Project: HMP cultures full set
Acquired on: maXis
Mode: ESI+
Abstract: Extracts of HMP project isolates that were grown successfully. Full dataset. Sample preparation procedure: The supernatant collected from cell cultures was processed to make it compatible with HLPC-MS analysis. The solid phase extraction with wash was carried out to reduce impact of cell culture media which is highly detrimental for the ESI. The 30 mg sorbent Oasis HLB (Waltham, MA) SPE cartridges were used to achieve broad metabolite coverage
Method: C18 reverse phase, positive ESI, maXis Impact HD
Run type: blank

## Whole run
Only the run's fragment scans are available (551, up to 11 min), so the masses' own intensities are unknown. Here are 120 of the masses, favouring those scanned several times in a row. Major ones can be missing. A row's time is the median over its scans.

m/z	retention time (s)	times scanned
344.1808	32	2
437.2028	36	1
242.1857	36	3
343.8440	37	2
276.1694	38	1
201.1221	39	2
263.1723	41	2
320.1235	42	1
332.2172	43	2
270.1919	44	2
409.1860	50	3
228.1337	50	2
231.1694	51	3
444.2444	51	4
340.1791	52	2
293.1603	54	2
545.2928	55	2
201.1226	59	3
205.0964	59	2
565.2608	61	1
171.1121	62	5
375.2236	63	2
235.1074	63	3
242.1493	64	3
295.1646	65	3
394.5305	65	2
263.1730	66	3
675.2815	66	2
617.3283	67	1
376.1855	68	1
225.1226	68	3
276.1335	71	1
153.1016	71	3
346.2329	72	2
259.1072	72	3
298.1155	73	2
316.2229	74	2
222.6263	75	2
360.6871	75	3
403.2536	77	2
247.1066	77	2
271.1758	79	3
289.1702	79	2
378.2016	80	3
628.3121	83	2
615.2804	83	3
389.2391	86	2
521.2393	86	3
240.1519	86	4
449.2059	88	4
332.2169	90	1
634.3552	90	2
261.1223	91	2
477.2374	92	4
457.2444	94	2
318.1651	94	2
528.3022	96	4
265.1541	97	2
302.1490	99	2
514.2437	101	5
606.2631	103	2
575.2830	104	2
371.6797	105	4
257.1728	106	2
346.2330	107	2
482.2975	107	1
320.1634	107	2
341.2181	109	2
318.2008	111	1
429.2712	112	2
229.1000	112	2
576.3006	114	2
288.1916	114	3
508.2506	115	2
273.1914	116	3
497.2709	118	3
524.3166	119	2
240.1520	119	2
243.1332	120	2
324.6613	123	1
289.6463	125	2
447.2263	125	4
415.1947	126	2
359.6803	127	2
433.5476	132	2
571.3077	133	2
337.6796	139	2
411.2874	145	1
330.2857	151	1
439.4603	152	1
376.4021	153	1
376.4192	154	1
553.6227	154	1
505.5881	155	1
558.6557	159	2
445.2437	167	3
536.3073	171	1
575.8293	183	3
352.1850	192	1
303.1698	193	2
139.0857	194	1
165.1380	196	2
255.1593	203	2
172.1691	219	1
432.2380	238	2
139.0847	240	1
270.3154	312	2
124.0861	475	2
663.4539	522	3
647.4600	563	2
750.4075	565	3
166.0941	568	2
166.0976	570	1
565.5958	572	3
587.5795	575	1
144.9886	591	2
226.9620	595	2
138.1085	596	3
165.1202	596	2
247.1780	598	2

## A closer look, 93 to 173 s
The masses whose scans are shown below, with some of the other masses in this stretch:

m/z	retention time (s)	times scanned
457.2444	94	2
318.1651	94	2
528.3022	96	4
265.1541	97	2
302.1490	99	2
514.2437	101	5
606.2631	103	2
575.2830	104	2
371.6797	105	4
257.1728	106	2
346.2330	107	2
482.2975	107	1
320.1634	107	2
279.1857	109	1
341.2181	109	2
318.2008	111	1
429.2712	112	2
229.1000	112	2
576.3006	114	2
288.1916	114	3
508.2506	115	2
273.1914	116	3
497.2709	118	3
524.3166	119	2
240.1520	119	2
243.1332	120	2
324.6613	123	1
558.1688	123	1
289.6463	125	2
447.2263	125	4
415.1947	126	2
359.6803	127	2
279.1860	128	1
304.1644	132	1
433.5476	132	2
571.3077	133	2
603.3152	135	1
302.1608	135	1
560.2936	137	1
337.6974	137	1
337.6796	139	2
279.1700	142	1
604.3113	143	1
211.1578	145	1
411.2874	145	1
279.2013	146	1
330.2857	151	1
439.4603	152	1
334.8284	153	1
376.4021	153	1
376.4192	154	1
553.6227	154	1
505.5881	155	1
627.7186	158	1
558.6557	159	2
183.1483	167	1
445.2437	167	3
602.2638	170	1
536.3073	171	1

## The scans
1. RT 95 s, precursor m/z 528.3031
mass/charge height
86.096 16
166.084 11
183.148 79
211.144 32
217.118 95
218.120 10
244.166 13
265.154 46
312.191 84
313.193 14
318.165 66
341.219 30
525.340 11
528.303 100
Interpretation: Likely formula C24H41N5O8 ([M+H]+, ion C24H42N5O8+). Class: Polypeptides.
Ranked candidates for C24H41N5O8 [M+H]+: 13% CC(C)CC(NC(=O)C1CCCN1)C(=O)NC(C(=O)N1CCCC1C(=O)NC(C(=O)O)C(C)O)C(C)O (in silico); 5% CCC(C)C(NC(=O)C1CCCN1)C(=O)NC(C(=O)N1CCCC1C(=O)NC(C(=O)O)C(C)O)C(C)O (in silico); 82% something else
Peak assignments: 528.303 precursor; 318.165 C13H24N3O6+; 312.191 C15H26N3O4+; 265.154 C14H21N2O3+; 244.166 C11H22N3O3+; 217.118 C9H17N2O4+; 211.144 C11H19N2O2+; 183.148 C10H19N2O+; 166.084 C7H10N4O+•; 86.096 C5H12N+

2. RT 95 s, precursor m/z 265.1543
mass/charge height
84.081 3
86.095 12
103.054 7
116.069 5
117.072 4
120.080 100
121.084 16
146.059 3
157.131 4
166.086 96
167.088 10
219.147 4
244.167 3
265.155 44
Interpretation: Ion formula C14H21N2O3+; adduct and structure open. Class: Carboxylic acids and derivatives.
Peak assignments: 265.155 precursor; 166.086 C9H12NO2+ (loss of C5H9NO); 120.080 C8H10N+; 116.069 C5H10NO2+; 103.054 C8H7+; 86.095 C5H12N+

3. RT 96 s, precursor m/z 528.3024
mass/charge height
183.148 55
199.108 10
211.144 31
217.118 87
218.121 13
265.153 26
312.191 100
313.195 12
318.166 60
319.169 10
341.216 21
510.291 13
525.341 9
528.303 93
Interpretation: Likely formula C24H41N5O8 ([M+H]+, ion C24H42N5O8+). Class: Polypeptides.
Ranked candidates for C24H41N5O8 [M+H]+: 8% CCC(C)C(NC(=O)C1CCCN1)C(=O)NC(C(=O)N1CCCC1C(=O)NC(C(=O)O)C(C)O)C(C)O (in silico); 5% CC(C)CC(NC(=O)C1CCCN1)C(=O)NC(C(=O)N1CCCC1C(=O)NC(C(=O)O)C(C)O)C(C)O (in silico); 87% something else
Peak assignments: 528.303 precursor; 510.291 C24H40N5O7+ (loss of H2O); 312.191 C15H26N3O4+; 265.153 C14H21N2O3+; 217.118 C9H17N2O4+; 211.144 C11H19N2O2+; 199.108 C9H15N2O3+; 183.148 C10H19N2O+

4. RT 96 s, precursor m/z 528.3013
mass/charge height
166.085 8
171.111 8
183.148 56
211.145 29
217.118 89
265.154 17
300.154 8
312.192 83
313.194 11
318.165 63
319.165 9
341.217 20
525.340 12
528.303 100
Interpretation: Likely formula C24H41N5O8 ([M+H]+, ion C24H42N5O8+). Class: Polypeptides.
Ranked candidates for C24H41N5O8 [M+H]+: 8% CCC(C)C(NC(=O)C1CCCN1)C(=O)NC(C(=O)N1CCCC1C(=O)NC(C(=O)O)C(C)O)C(C)O (in silico); 5% CC(C)CC(NC(=O)C1CCCN1)C(=O)NC(C(=O)N1CCCC1C(=O)NC(C(=O)O)C(C)O)C(C)O (in silico); 87% something else
Peak assignments: 528.303 precursor; 319.165 C17H23N2O4+; 318.165 C13H24N3O6+; 312.192 C15H26N3O4+; 300.154 C13H22N3O5+; 265.154 C14H21N2O3+; 217.118 C9H17N2O4+; 211.145 C11H19N2O2+; 183.148 C10H19N2O+; 166.085 C9H12NO2+

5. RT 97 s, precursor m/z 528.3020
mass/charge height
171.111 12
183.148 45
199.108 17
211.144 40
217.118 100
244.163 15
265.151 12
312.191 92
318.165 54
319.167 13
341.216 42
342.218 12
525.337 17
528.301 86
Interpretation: Likely formula C24H41N5O8 ([M+H]+, ion C24H42N5O8+). Class: Polypeptides.
Ranked candidates for C24H41N5O8 [M+H]+: 8% CCC(C)C(NC(=O)C1CCCN1)C(=O)NC(C(=O)N1CCCC1C(=O)NC(C(=O)O)C(C)O)C(C)O (in silico); 5% CC(C)CC(NC(=O)C1CCCN1)C(=O)NC(C(=O)N1CCCC1C(=O)NC(C(=O)O)C(C)O)C(C)O (in silico); 87% something else
Peak assignments: 528.301 precursor; 318.165 C13H24N3O6+; 312.191 C15H26N3O4+; 244.163 C11H22N3O3+; 217.118 C9H17N2O4+; 211.144 C11H19N2O2+; 199.108 C9H15N2O3+; 183.148 C10H19N2O+

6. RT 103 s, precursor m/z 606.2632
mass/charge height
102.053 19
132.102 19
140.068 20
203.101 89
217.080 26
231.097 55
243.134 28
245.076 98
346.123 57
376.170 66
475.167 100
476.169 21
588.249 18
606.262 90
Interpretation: Likely formula C24H39N5O13 ([M+H]+, ion C24H40N5O13+).
Ranked candidates for C24H39N5O13 [M+H]+: 6% CCC(C)C(NC(=O)C(CCC(=O)O)NC(=O)C(CC(=O)O)NC(=O)C(CCC(=O)O)NC(=O)C(N)C(C)O)C(=O)O (in silico); 4% CC(C)CC(NC(=O)C(CCC(=O)O)NC(=O)C(CC(=O)O)NC(=O)C(CCC(=O)O)NC(=O)C(N)C(C)O)C(=O)O (in silico); 90% something else
Peak assignments: 606.262 precursor; 588.249 C24H38N5O12+ (loss of H2O); 376.170 C15H26N3O8+; 346.123 C13H20N3O8+; 245.076 C9H13N2O6+; 243.134 C11H19N2O4+; 231.097 C9H15N2O5+; 217.080 C8H13N2O5+; 140.068 C5H8N4O+•; 132.102 C6H14NO2+

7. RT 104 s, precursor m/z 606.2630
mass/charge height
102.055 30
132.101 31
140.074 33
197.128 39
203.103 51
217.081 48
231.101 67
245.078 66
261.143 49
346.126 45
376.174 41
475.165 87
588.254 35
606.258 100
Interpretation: Likely formula C24H39N5O13 ([M+H]+, ion C24H40N5O13+).
Peak assignments: 606.258 precursor; 588.254 C24H38N5O12+ (loss of H2O); 475.165 C18H27N4O11+; 376.174 C20H26NO6+; 346.126 C13H20N3O8+; 261.143 C11H21N2O5+; 231.101 C14H15O3+; 217.081 C8H13N2O5+; 203.103 C8H15N2O4+; 197.128 C10H17N2O2+; 132.101 C6H14NO2+; 102.055 C4H8NO2+

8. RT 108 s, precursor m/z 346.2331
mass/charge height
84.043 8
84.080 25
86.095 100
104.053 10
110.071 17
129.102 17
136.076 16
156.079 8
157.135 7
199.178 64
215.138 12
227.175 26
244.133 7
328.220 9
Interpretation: Likely formula C16H31N3O5 ([M+H]+, ion C16H32N3O5+). Class: Polypeptides.
Peak assignments: 328.220 C16H30N3O4+ (loss of H2O); 227.175 C12H23N2O2+; 215.138 C10H19N2O3+; 199.178 C11H23N2O+; 156.079 C11H10N+; 136.076 C8H10NO+; 129.102 C6H13N2O+; 110.071 C5H8N3+; 86.095 C5H12N+; 84.080 C5H10N+

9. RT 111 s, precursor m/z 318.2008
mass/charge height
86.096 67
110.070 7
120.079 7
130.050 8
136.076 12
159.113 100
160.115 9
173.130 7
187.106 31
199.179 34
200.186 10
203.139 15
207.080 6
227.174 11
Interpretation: Likely formula C14H27N3O5 ([M+H]+, ion C14H28N3O5+). Class: Carboxylic acids and derivatives.
Ranked candidates for C14H27N3O5 [M+H]+: 6% Ser-Val-Leu, CC(C)CC(NC(=O)C(NC(=O)C(N)CO)C(C)C)C(=O)O; 4% Ser-Val-Ile, CCC(C)C(NC(=O)C(NC(=O)C(N)CO)C(C)C)C(=O)O; 90% something else
Peak assignments: 227.174 C12H23N2O2+ (loss of C2H5NO3); 203.139 C9H19N2O3+; 199.179 C11H23N2O+; 187.106 C8H15N2O3+; 159.113 C7H15N2O2+; 136.076 C8H10NO+; 130.050 C5H8NO3+; 120.079 C8H10N+; 110.070 C5H8N3+; 86.096 C5H12N+

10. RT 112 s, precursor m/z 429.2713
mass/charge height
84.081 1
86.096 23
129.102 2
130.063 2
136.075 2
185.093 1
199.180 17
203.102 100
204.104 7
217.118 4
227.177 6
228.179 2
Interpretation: Likely formula C20H36N4O6 ([M+H]+, ion C20H37N4O6+). Class: Polypeptides.
Peak assignments: 203.102 C8H15N2O4+; 199.180 C11H23N2O+; 86.096 C5H12N+

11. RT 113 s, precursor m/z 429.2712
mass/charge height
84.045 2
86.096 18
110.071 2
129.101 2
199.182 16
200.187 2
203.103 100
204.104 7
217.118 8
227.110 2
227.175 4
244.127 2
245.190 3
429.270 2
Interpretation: Likely formula C20H36N4O6 ([M+H]+, ion C20H37N4O6+). Class: Polypeptides.
Peak assignments: 429.270 precursor; 217.118 C9H17N2O4+; 203.103 C8H15N2O4+; 86.096 C5H12N+

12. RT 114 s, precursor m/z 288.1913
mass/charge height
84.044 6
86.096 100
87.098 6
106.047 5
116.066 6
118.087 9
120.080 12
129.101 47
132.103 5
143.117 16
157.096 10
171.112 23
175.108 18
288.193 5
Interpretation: Likely formula C13H25N3O4 ([M+H]+, ion C13H26N3O4+).
Ranked candidates for C13H25N3O4 [M+H]+: 10% Gly-Val-Leu, CC(C)CC(NC(=O)C(NC(=O)CN)C(C)C)C(=O)O; 8% Gly-Leu-Val, CC(C)CC(NC(=O)CN)C(=O)NC(C(=O)O)C(C)C; 7% Leu-Gly-Val, CC(C)CC(N)C(=O)NCC(=O)NC(C(=O)O)C(C)C; 6% Gly-Ile-Val, CCC(C)C(NC(=O)CN)C(=O)NC(C(=O)O)C(C)C; 5% Gly-Val-Ile, CCC(C)C(NC(=O)C(NC(=O)CN)C(C)C)C(=O)O; 64% something else
Peak assignments: 288.193 precursor; 175.108 C7H15N2O3+; 171.112 C8H15N2O2+; 157.096 C7H13N2O2+; 143.117 C7H15N2O+; 132.103 C6H14NO2+; 129.101 C6H13N2O+; 120.080 C8H10N+; 118.087 C5H12NO2+; 86.096 C5H12N+; 84.044 C4H6NO+

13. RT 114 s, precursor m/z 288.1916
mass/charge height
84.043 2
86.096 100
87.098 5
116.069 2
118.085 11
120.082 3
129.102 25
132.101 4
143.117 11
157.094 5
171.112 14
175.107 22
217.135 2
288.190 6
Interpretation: Likely formula C13H25N3O4 ([M+H]+, ion C13H26N3O4+).
Ranked candidates for C13H25N3O4 [M+H]+: 10% Gly-Val-Leu, CC(C)CC(NC(=O)C(NC(=O)CN)C(C)C)C(=O)O; 8% Gly-Leu-Val, CC(C)CC(NC(=O)CN)C(=O)NC(C(=O)O)C(C)C; 7% Leu-Gly-Val, CC(C)CC(N)C(=O)NCC(=O)NC(C(=O)O)C(C)C; 6% Gly-Ile-Val, CCC(C)C(NC(=O)CN)C(=O)NC(C(=O)O)C(C)C; 5% Gly-Val-Ile, CCC(C)C(NC(=O)C(NC(=O)CN)C(C)C)C(=O)O; 64% something else
Peak assignments: 288.190 precursor; 175.107 C7H15N2O3+; 171.112 C8H15N2O2+; 143.117 C7H15N2O+; 132.101 C6H14NO2+; 129.102 C6H13N2O+; 118.085 C5H12NO2+; 86.096 C5H12N+

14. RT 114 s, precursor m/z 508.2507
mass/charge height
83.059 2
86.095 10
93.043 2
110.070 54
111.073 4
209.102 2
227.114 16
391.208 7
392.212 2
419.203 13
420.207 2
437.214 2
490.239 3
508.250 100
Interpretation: Likely formula C22H33N7O7 ([M+H]+, ion C22H34N7O7+). Class: Polypeptides.
Ranked candidates for C22H33N7O7 [M+H]+: 21% CCC(C)C(NC(=O)CNC(=O)C1CCC(=O)N1)C(=O)NC(Cc1cnc[nH]1)C(=O)NC(C)C(=O)O (in silico); 79% something else
Peak assignments: 508.250 precursor; 490.239 C22H32N7O6+ (loss of H2O); 419.203 C19H27N6O5+ (loss of C3H7NO2); 391.208 C18H27N6O4+; 227.114 C9H15N4O3+; 110.070 C5H8N3+; 86.095 C5H12N+; 83.059 C4H7N2+

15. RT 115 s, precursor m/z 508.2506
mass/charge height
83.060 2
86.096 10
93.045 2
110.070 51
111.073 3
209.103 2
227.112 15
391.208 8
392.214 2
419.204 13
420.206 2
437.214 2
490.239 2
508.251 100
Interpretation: Likely formula C22H33N7O7 ([M+H]+, ion C22H34N7O7+). Class: Polypeptides.
Ranked candidates for C22H33N7O7 [M+H]+: 21% CCC(C)C(NC(=O)CNC(=O)C1CCC(=O)N1)C(=O)NC(Cc1cnc[nH]1)C(=O)NC(C)C(=O)O (in silico); 79% something else
Peak assignments: 508.251 precursor; 490.239 C22H32N7O6+ (loss of H2O); 437.214 C19H29N6O6+ (loss of C3H5NO); 419.204 C19H27N6O5+ (loss of C3H7NO2); 391.208 C18H27N6O4+; 209.103 C9H13N4O2+; 110.070 C5H8N3+; 86.096 C5H12N+; 83.060 C4H7N2+

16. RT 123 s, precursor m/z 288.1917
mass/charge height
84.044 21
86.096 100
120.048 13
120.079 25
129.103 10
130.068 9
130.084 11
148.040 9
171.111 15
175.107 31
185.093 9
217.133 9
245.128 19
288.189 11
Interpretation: Likely formula C13H25N3O4 ([M+H]+, ion C13H26N3O4+). Class: Polypeptides.
Ranked candidates for C13H25N3O4 [M+H]+: 26% Leu-Gly-Val, CC(C)CC(N)C(=O)NCC(=O)NC(C(=O)O)C(C)C; 17% Ile-Gly-Val, CCC(C)C(N)C(=O)NCC(=O)NC(C(=O)O)C(C)C; 57% something else
Peak assignments: 288.189 precursor; 217.133 C13H17N2O+; 185.093 C8H13N2O3+; 175.107 C7H15N2O3+; 171.111 C8H15N2O2+; 148.040 C8H6NO2+; 129.103 C6H13N2O+; 86.096 C5H12N+; 84.044 C4H6NO+

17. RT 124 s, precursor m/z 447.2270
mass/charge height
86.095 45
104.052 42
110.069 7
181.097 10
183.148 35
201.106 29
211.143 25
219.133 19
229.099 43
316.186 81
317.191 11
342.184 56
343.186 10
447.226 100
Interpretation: Likely formula C19H34N4O6S ([M+H]+, ion C19H35N4O6S+).
Ranked candidates for C19H34N4O6S [M+H]+: 8% CSCCC(N)C(=O)N1CCCC1C(=O)NC(CC(C)C)C(=O)NC(CO)C(=O)O (in silico); 7% CCC(C)C(NC(=O)C1CCCN1C(=O)C(N)CCSC)C(=O)NC(CO)C(=O)O (in silico); 85% something else
Peak assignments: 447.226 precursor; 342.184 C16H28N3O3S+; 219.133 C9H19N2O4+; 211.143 C11H19N2O2+; 201.106 C9H17N2OS+; 183.148 C10H19N2O+; 181.097 C9H13N2O2+; 104.052 C4H10NS+; 86.095 C5H12N+

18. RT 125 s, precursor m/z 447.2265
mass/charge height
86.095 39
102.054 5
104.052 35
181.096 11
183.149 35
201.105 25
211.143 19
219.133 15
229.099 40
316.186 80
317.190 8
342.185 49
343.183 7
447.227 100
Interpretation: Likely formula C19H34N4O6S ([M+H]+, ion C19H35N4O6S+).
Ranked candidates for C19H34N4O6S [M+H]+: 8% CSCCC(N)C(=O)N1CCCC1C(=O)NC(CC(C)C)C(=O)NC(CO)C(=O)O (in silico); 7% CCC(C)C(NC(=O)C1CCCN1C(=O)C(N)CCSC)C(=O)NC(CO)C(=O)O (in silico); 85% something else
Peak assignments: 447.227 precursor; 343.183 C16H27N2O6+; 342.185 C16H28N3O3S+; 219.133 C9H19N2O4+; 211.143 C11H19N2O2+; 201.105 C9H17N2OS+; 183.149 C10H19N2O+; 181.096 C9H13N2O2+; 104.052 C4H10NS+; 102.054 C4H8NO2+; 86.095 C5H12N+

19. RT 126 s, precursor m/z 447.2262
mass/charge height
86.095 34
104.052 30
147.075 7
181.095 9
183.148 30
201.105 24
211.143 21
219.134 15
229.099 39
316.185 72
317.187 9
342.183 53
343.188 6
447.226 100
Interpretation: Likely formula C19H34N4O6S ([M+H]+, ion C19H35N4O6S+).
Ranked candidates for C19H34N4O6S [M+H]+: 8% CSCCC(N)C(=O)N1CCCC1C(=O)NC(CC(C)C)C(=O)NC(CO)C(=O)O (in silico); 7% CCC(C)C(NC(=O)C1CCCN1C(=O)C(N)CCSC)C(=O)NC(CO)C(=O)O (in silico); 85% something else
Peak assignments: 447.226 precursor; 219.134 C9H19N2O4+; 211.143 C11H19N2O2+; 201.105 C9H17N2OS+; 183.148 C10H19N2O+; 147.075 C5H11N2O3+; 104.052 C4H10NS+; 86.095 C5H12N+

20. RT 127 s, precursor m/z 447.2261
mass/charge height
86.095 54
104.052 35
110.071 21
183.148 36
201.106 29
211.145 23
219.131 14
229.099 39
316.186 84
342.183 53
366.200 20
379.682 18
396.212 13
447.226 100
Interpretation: Likely formula C19H34N4O6S ([M+H]+, ion C19H35N4O6S+).
Ranked candidates for C19H34N4O6S [M+H]+: 8% CSCCC(N)C(=O)N1CCCC1C(=O)NC(CC(C)C)C(=O)NC(CO)C(=O)O (in silico); 7% CCC(C)C(NC(=O)C1CCCN1C(=O)C(N)CCSC)C(=O)NC(CO)C(=O)O (in silico); 85% something else
Peak assignments: 447.226 precursor; 366.200 C18H28N3O5+; 342.183 C16H28N3O3S+; 229.099 C10H17N2O2S+; 211.145 C11H19N2O2+; 201.106 C9H17N2OS+; 183.148 C10H19N2O+; 110.071 C5H8N3+; 104.052 C4H10NS+; 86.095 C5H12N+

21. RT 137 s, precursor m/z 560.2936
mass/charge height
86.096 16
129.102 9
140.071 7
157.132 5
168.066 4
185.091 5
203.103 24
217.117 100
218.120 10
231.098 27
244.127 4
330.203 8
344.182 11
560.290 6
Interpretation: Likely formula C24H41N5O10 ([M+H]+, ion C24H42N5O10+). Class: Polypeptides.
Ranked candidates for C24H41N5O10 [M+H]+: 12% CCC(C)C(NC(=O)C(CCC(=O)O)NC(=O)C(N)C(C)O)C(=O)N1CCCC1C(=O)NC(C(=O)O)C(C)O (in silico); 7% CC(C)CC(NC(=O)C(CCC(=O)O)NC(=O)C(N)C(C)O)C(=O)N1CCCC1C(=O)NC(C(=O)O)C(C)O (in silico); 81% something else
Peak assignments: 560.290 precursor; 344.182 C15H26N3O6+; 244.127 C10H18N3O4+; 231.098 C9H15N2O5+; 217.117 C9H17N2O4+; 203.103 C8H15N2O4+; 185.091 C8H13N2O3+; 140.071 C7H10NO2+; 129.102 C6H13N2O+; 86.096 C5H12N+

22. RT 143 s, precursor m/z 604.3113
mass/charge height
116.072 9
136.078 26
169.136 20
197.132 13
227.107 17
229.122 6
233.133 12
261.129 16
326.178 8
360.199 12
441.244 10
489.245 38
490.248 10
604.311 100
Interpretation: Formula: undetermined. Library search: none.

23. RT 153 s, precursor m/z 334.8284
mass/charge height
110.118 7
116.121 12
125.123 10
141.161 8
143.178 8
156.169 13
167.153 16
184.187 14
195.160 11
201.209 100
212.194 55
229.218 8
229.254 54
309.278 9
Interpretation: Formula: undetermined. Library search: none.

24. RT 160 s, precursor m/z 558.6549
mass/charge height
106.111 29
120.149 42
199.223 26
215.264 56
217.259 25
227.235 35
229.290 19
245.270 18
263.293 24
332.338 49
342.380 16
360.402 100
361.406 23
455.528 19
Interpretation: Formula: undetermined. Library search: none.

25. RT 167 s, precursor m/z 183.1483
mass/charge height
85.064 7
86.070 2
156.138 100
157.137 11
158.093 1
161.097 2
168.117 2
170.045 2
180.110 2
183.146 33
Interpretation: Likely formula C10H18N2O ([M+H]+, ion C10H19N2O+).
Peak assignments: 156.138 C9H18NO+ (loss of HCN); 85.064 C5H9O+ (loss of C5H10N2)

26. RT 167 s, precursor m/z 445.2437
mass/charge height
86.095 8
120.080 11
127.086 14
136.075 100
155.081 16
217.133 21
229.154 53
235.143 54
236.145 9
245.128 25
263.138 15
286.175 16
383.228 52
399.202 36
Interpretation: Losses from the precursor: C2H6O to 399.202. By mass alone: 120.080 C8H10N+. Formula: undetermined. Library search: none.

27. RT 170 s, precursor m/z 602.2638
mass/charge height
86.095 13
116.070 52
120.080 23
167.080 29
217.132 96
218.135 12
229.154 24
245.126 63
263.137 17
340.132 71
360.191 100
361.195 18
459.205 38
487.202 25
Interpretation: Likely formula C29H39N5O7S ([M+H]+, ion C29H40N5O7S+).
Ranked candidates for C29H39N5O7S [M+H]+: 22% CSCCC(NC(=O)C1CCC(=O)N1)C(=O)N1CCCC1C(=O)NC(Cc1ccccc1)C(=O)N1CCCC1C(=O)O (in silico); 78% something else
Peak assignments: 340.132 C15H22N3O4S+; 263.137 C14H19N2O3+; 229.154 C11H21N2O3+; 217.132 C13H17N2O+; 167.080 C8H11N2O2+; 120.080 C8H10N+; 116.070 C5H10NO2+; 86.095 C5H12N+

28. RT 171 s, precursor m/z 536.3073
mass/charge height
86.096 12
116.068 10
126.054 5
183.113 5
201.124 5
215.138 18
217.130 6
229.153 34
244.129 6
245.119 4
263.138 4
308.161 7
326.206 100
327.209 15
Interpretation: Likely formula C26H41N5O7 ([M+H]+, ion C26H42N5O7+). Class: Polypeptides.
Ranked candidates for C26H41N5O7 [M+H]+: 10% CCC(C)C(NC(=O)C1CCCN1C(=O)C1CCCN1C(=O)C(NC(=O)C1CCC(=O)N1)C(C)C)C(=O)O (in silico); 6% CC(C)CC(NC(=O)C1CCCN1C(=O)C1CCCN1C(=O)C(NC(=O)C1CCC(=O)N1)C(C)C)C(=O)O (in silico); 84% something else
Peak assignments: 326.206 C16H28N3O4+; 263.138 C14H19N2O3+; 244.129 C10H18N3O4+; 217.130 C8H17N4O3+; 215.138 C10H19N2O3+; 201.124 C9H17N2O3+; 183.113 C9H15N2O2+; 126.054 C6H8NO2+; 86.096 C5H12N+

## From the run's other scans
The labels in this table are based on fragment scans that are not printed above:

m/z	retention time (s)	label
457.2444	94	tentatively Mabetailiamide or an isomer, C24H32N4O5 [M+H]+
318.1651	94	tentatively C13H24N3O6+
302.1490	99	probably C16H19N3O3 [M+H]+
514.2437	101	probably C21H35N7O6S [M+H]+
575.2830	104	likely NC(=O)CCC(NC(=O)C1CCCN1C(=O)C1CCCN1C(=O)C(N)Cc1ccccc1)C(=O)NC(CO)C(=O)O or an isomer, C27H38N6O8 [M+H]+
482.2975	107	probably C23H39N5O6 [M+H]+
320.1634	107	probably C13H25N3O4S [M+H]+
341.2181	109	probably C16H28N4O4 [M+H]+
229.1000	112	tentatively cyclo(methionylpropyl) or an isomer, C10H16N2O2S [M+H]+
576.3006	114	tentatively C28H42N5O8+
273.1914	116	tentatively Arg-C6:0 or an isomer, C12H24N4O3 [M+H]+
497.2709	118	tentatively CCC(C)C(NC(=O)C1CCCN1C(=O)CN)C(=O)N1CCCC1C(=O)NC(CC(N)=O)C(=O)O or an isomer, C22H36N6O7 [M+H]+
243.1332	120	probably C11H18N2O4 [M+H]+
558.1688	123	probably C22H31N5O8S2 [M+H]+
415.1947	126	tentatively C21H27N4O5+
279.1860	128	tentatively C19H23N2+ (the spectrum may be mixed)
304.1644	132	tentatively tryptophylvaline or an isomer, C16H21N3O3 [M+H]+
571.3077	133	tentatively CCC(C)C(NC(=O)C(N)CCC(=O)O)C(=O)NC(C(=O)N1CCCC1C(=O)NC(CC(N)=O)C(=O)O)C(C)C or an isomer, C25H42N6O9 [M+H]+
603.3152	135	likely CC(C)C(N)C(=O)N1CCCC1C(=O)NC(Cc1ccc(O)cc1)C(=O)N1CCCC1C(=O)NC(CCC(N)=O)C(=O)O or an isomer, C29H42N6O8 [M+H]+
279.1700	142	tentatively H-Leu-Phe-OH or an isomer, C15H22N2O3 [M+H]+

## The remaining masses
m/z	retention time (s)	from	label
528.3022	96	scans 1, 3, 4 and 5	probably C24H41N5O8 [M+H]+
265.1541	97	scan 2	C14H21N2O3+
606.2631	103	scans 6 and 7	probably C24H39N5O13 [M+H]+
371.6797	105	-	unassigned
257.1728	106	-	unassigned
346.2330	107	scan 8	probably C16H31N3O5 [M+H]+
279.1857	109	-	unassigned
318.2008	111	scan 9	probably C14H27N3O5 [M+H]+
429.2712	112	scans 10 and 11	probably C20H36N4O6 [M+H]+
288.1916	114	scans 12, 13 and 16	probably C13H25N3O4 [M+H]+
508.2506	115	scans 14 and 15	probably C22H33N7O7 [M+H]+
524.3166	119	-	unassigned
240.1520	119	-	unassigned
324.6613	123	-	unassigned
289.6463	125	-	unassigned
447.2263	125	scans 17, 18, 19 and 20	probably C19H34N4O6S [M+H]+
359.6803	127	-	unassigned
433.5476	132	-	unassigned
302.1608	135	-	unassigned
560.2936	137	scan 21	probably C24H41N5O10 [M+H]+
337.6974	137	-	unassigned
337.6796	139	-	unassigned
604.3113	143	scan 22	unassigned
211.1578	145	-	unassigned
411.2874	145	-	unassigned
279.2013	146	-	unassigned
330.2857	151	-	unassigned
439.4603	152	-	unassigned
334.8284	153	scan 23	unassigned
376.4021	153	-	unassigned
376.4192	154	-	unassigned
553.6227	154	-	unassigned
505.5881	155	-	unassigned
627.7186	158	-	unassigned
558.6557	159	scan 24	unassigned
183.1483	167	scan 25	probably C10H18N2O [M+H]+
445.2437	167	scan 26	unassigned
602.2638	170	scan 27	probably C29H39N5O7S [M+H]+
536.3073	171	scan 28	probably C26H41N5O7 [M+H]+